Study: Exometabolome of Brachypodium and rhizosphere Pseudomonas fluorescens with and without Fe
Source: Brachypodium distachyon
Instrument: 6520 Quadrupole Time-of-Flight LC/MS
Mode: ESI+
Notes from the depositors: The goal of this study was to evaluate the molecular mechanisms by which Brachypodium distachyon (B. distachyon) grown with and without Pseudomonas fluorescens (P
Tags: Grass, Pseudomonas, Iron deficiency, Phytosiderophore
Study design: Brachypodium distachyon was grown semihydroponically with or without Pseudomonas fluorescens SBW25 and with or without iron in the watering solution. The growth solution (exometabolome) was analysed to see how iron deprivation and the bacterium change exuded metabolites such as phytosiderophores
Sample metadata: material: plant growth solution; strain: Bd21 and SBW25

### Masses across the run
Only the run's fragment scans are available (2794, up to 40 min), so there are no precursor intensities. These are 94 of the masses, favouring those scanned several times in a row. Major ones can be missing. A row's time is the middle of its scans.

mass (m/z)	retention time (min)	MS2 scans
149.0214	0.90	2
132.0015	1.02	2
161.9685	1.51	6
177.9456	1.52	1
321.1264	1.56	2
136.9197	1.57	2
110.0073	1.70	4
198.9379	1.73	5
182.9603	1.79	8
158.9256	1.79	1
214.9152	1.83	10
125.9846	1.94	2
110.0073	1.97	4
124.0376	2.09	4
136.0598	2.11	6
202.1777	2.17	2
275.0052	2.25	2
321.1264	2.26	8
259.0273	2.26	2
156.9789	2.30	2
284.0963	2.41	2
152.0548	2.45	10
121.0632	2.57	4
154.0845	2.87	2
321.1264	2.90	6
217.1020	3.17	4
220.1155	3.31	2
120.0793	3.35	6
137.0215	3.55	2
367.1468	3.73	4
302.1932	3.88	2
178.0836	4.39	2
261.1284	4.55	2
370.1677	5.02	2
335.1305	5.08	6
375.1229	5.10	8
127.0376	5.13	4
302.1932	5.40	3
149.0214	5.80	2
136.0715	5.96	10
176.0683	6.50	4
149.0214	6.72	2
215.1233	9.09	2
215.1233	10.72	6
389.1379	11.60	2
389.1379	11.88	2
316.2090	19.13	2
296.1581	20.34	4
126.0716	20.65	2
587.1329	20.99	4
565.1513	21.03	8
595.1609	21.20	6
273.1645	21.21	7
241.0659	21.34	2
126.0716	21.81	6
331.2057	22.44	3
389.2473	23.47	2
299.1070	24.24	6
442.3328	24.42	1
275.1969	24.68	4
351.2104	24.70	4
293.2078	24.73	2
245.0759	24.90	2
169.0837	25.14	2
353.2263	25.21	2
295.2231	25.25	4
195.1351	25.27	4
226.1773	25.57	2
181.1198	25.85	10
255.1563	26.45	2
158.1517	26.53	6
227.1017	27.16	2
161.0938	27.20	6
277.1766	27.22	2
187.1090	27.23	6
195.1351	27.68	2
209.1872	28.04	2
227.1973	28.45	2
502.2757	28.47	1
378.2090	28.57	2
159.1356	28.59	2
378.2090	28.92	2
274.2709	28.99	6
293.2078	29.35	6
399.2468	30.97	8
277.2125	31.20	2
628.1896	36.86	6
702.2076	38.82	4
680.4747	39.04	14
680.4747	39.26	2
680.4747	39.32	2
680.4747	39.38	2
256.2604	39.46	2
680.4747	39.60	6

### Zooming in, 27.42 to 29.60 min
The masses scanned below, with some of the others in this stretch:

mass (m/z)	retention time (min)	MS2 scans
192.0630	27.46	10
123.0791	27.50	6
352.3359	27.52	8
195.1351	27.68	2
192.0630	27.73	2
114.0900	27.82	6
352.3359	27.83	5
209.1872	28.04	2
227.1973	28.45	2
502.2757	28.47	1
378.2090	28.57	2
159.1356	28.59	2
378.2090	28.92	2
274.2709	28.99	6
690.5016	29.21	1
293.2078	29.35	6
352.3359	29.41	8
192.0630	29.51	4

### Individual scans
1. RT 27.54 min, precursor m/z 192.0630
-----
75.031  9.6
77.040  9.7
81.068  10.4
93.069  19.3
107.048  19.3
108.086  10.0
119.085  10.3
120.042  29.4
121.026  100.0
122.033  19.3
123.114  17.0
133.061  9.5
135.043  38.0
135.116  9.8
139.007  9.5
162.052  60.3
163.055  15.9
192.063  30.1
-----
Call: Best ion formula, uncertain: C10H10NO3+. A better scan would help confirm this.

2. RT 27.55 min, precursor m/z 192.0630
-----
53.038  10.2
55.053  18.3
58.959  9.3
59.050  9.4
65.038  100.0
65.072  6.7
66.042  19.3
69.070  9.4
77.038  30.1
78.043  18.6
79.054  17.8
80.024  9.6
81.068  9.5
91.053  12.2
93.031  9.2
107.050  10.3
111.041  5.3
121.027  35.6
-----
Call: Best ion formula, uncertain: C10H10NO3+. A better scan would help confirm this.
Peak assignments: 53.038 C4H5+ (C6H5NO3 lost); 65.038 C5H5+ (C5H5NO3 lost); 77.038 C6H5+ (C4H5NO3 lost); 79.054 C6H7+ (C4H3NO3 lost); 91.053 C7H7+ (C3H3NO3 lost); 121.027 C7H5O2+ (C3H5NO lost)

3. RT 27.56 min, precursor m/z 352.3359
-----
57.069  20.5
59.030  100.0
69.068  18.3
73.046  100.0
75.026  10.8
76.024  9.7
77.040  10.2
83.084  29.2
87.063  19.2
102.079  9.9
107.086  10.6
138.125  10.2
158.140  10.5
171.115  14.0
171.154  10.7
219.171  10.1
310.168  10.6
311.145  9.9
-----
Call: Small ions: 57.069 C4H9+. Formula: undetermined. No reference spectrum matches.

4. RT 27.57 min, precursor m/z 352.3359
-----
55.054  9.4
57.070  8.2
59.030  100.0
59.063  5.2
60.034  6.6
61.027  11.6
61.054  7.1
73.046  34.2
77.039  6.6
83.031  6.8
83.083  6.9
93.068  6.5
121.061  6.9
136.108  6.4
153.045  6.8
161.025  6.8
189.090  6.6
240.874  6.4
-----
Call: Small ions: 61.027 C2H5O2+, 57.070 C4H9+, 55.054 C4H7+. Formula: undetermined. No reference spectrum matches.

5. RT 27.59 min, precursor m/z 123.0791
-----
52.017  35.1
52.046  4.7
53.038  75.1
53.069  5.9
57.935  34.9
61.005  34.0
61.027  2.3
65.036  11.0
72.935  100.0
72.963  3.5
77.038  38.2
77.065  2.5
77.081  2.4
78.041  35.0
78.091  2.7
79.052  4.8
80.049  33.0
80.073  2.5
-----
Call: C8H11O+; most likely C8H10O as [M+H]+. No structure assigned. Much of the strong signal is not assigned to this ion.

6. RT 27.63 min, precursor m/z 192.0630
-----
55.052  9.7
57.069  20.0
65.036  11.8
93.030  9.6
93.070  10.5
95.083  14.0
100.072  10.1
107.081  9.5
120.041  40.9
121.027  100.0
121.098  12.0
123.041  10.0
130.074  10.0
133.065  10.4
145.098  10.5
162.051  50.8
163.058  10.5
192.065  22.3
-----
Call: Best ion formula, uncertain: C10H10NO3+.

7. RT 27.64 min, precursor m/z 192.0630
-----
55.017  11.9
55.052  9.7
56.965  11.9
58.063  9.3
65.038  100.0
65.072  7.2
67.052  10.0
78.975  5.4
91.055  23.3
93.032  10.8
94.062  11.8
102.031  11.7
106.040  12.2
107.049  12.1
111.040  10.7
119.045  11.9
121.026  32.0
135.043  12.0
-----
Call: Best ion formula, uncertain: C10H10NO3+. A better scan would help confirm this.
Peak assignments: 55.017 C3H3O+ (C7H7NO2 lost); 65.038 C5H5+ (C5H5NO3 lost); 93.032 C6H5O+ (C4H5NO2 lost); 106.040 C7H6O+•; 107.049 C7H7O+ (C3H3NO2 lost); 121.026 C7H5O2+ (C3H5NO lost); 135.043 C8H7O2+ (C2H3NO lost)

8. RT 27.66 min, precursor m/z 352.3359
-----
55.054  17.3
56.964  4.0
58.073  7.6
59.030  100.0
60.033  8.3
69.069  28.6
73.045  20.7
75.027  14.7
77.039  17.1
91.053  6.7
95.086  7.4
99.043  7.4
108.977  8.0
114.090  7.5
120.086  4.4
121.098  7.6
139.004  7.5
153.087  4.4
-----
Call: Small ions: 95.086 C7H11+, 91.053 C7H7+, 69.069 C5H9+, 55.054 C4H7+. Formula: undetermined. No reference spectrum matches.

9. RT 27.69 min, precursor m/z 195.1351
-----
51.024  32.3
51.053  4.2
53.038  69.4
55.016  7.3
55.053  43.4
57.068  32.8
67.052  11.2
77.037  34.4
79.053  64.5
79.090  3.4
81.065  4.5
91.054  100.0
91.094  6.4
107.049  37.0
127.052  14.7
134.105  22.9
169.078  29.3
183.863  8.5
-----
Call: C12H19O2+; most likely C12H18O2 as [M+H]+. No structure assigned. A better scan would help confirm this.
Possible structures for C12H18O2 [M+H]+ (probability): 31% (2,2-Diethoxyethyl)benzene, CCOC(Cc1ccccc1)OCC; 3% (3-ethoxy-1-methoxypropyl)benzene, CCOCCC(OC)c1ccccc1; 66% none of these
Peak assignments: 53.038 C4H5+ (C8H14O2 lost); 55.053 C4H7+ (C8H12O2 lost); 77.037 C6H5+ (C6H14O2 lost); 79.053 C6H7+ (C6H12O2 lost); 91.054 C7H7+ (C5H12O2 lost); 107.049 C7H7O+ (C5H12O lost)

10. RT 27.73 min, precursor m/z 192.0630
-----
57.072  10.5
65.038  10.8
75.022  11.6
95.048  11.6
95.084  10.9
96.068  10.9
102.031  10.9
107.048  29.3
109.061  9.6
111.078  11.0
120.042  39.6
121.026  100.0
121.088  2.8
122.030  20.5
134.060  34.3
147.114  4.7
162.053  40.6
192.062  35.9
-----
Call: Best ion formula, uncertain: C10H10NO3+. A better scan would help confirm this. Much of the strong signal is not assigned to this ion.

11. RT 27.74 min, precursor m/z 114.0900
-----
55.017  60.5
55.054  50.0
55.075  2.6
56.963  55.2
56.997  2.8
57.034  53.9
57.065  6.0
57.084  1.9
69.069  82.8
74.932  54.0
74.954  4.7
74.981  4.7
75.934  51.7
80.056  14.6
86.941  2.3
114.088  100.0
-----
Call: Precursor loses CH3NO to 69.069, C3H9N to 55.017. Small ions: 69.069 C5H9+, 57.034 C3H5O+, 55.054 C4H7+, 55.017 C3H3O+. Formula: undetermined. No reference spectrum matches.

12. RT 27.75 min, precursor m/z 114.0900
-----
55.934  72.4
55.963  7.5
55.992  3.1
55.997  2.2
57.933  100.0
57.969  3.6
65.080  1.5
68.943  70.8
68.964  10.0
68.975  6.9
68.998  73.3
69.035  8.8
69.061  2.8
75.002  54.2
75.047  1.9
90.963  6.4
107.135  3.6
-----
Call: Best ion formula, uncertain: C6H12NO+. A better scan would help confirm this. Much of the strong signal is not assigned to this ion.

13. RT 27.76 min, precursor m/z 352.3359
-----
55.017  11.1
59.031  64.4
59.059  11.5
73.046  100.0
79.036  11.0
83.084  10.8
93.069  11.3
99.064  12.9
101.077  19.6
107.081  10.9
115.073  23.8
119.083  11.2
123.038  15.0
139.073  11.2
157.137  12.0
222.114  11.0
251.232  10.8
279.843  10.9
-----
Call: Small ions: 93.069 C7H9+, 59.059 C2H7N2+, 55.017 C3H3O+. Formula: undetermined. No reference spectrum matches.

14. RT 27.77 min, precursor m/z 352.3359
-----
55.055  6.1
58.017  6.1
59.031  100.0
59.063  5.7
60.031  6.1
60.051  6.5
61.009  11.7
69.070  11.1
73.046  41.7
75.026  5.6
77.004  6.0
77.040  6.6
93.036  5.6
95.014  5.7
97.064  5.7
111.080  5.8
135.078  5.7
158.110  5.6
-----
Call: Small ions: 69.070 C5H9+, 55.055 C4H7+. Formula: undetermined. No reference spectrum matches.

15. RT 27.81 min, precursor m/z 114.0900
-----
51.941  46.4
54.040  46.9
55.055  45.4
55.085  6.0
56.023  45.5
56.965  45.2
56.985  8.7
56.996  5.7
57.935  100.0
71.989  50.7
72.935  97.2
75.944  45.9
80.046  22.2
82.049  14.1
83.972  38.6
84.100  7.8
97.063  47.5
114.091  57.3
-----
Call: Best ion formula, uncertain: C6H12NO+. Much of the strong signal is not assigned to this ion.

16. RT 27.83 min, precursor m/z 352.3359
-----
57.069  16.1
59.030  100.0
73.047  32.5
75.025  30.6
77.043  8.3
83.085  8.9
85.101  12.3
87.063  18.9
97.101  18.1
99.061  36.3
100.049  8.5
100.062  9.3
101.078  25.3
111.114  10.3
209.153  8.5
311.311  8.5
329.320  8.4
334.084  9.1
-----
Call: Small ions: 100.049 C3H6N3O+, 85.101 C6H13+, 83.085 C6H11+, 57.069 C4H9+. Formula: undetermined. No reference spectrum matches.

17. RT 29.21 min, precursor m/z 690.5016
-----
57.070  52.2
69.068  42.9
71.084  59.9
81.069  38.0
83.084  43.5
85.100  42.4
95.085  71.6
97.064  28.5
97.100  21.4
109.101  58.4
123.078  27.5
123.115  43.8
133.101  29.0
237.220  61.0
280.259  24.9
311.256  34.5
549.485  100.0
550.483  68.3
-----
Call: PE 32:1, C37H72NO8P, [M+H]+; phosphatidylethanolamine by its class-specific fragments.
Peak assignments: 57.070 C4H9+; 81.069 C6H9+; 83.084 C6H11+; 85.100 C6H13+; 95.085 C7H11+; 97.064 C6H9O+; 97.100 C7H13+; 109.101 C8H13+; 123.115 C9H15+; 133.101 C10H13+; 237.220 C16H29O+; 280.259 C18H34NO+; 311.256 C19H35O3+; 549.485 C35H65O4+ (C2H8NO4P lost)

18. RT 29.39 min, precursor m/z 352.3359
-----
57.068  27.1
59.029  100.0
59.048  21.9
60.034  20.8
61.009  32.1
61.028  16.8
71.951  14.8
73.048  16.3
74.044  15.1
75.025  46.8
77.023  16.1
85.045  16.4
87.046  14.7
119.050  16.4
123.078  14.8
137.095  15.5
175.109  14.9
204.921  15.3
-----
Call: Small ions: 77.023 C2H5O3+, 61.028 C2H5O2+, 59.048 C3H7O+. Formula: undetermined. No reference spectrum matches.

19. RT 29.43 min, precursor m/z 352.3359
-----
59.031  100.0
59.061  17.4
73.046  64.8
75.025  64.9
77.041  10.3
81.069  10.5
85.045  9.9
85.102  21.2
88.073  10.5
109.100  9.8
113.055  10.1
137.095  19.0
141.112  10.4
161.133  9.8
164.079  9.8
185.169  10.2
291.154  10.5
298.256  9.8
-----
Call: Small ions: 141.112 C6H13N4+, 109.100 C8H13+, 81.069 C6H9+, 59.061 C2H7N2+. Formula: undetermined. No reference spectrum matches.

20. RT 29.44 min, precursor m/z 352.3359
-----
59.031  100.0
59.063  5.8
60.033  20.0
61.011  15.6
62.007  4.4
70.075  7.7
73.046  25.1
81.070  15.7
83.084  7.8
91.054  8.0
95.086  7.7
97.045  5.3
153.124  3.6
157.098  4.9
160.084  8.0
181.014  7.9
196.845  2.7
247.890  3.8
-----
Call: Small ions: 91.054 C7H7+, 83.084 C6H11+, 81.070 C6H9+. Formula: undetermined. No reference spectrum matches.

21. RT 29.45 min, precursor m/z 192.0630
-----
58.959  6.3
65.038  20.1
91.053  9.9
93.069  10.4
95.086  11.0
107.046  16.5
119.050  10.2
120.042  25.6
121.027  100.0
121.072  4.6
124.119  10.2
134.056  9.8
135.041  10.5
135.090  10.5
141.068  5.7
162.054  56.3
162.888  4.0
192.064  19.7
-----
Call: Best ion formula, uncertain: C10H10NO3+.
Peak assignments: 65.038 C5H5+ (C5H5NO3 lost); 91.053 C7H7+ (C3H3NO3 lost); 93.069 C7H9+ (C3HNO3 lost); 120.042 C7H6NO+ (C3H4O2 lost); 121.027 C7H5O2+ (C3H5NO lost); 162.054 C9H8NO2+ (CH2O lost); 192.064 C10H10NO3+ precursor

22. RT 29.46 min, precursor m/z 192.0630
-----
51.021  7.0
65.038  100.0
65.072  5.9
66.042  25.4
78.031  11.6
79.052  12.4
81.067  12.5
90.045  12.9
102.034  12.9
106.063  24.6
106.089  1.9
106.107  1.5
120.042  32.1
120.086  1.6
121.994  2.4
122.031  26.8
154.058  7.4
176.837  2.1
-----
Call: Precursor loses C3H2O3 to 106.063. Small ions: 65.038 C5H5+. Formula: undetermined. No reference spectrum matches.

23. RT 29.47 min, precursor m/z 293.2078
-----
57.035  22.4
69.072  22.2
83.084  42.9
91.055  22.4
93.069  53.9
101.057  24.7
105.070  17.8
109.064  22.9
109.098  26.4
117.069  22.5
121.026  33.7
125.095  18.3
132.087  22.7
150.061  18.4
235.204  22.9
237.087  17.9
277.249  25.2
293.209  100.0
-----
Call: Ion formula C18H29O3+; adduct and structure open. A better scan would help confirm this.

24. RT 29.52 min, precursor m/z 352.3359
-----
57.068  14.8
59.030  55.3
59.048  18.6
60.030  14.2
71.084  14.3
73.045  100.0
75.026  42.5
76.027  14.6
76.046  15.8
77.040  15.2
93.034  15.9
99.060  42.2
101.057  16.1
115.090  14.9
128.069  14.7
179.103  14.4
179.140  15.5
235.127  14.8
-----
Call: Small ions: 71.084 C5H11+, 59.048 C3H7O+. Formula: undetermined. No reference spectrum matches.

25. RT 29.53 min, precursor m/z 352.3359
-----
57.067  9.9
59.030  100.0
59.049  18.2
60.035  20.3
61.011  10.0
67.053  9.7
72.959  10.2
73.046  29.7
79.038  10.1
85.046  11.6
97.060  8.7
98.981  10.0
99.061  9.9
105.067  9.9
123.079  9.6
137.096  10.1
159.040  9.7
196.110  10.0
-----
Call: Small ions: 137.096 C9H13O+, 79.038 C2H7O3+, 59.049 C3H7O+. Formula: undetermined. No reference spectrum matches.

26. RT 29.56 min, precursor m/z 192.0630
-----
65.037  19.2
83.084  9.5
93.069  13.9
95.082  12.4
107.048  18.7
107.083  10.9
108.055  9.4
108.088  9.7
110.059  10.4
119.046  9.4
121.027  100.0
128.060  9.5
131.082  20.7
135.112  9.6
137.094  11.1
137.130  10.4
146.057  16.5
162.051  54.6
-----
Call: Precursor loses CH2O2 to 146.057. Small ions: 93.069 C7H9+, 83.084 C6H11+, 65.037 C5H5+. Formula: undetermined. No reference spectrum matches.

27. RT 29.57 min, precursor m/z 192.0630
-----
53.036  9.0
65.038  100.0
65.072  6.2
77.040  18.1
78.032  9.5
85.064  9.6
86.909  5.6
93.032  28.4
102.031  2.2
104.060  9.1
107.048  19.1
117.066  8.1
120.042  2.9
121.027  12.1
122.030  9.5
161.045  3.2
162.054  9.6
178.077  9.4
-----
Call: Best ion formula, uncertain: C10H10NO3+. The call may need more than this one scan.
Peak assignments: 65.038 C5H5+ (C5H5NO3 lost); 93.032 C6H5O+ (C4H5NO2 lost); 107.048 C7H7O+ (C3H3NO2 lost); 121.027 C7H5O2+ (C3H5NO lost); 162.054 C9H8NO2+ (CH2O lost)

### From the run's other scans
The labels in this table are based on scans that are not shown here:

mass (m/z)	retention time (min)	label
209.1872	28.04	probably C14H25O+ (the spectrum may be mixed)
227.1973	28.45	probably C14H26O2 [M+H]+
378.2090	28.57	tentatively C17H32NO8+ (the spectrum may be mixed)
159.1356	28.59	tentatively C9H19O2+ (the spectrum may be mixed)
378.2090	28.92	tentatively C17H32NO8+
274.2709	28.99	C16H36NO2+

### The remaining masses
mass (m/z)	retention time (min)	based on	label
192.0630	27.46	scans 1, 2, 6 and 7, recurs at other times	tentatively C10H10NO3+ (perhaps background, or a peak's tail)
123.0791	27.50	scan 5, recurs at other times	probably C8H10O [M+H]+ (the spectrum may be mixed) (perhaps background, or a peak's tail)
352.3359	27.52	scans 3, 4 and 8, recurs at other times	no label (perhaps background, or a peak's tail)
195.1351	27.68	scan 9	probably C12H18O2 [M+H]+
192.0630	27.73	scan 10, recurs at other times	tentatively C10H10NO3+ (the spectrum may be mixed) (perhaps background, or a peak's tail)
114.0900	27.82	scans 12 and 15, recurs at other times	tentatively C6H12NO+ (the spectrum may be mixed) (perhaps background, or a peak's tail)
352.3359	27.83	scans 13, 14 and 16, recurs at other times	no label (perhaps background, or a peak's tail)
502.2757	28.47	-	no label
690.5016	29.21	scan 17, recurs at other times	PE 32:1, C37H72NO8P [M+H]+ (perhaps background, or a peak's tail)
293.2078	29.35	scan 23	probably C18H29O3+
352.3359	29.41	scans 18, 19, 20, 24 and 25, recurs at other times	no label (perhaps background, or a peak's tail)
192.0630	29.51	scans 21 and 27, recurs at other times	tentatively C10H10NO3+ (perhaps background, or a peak's tail)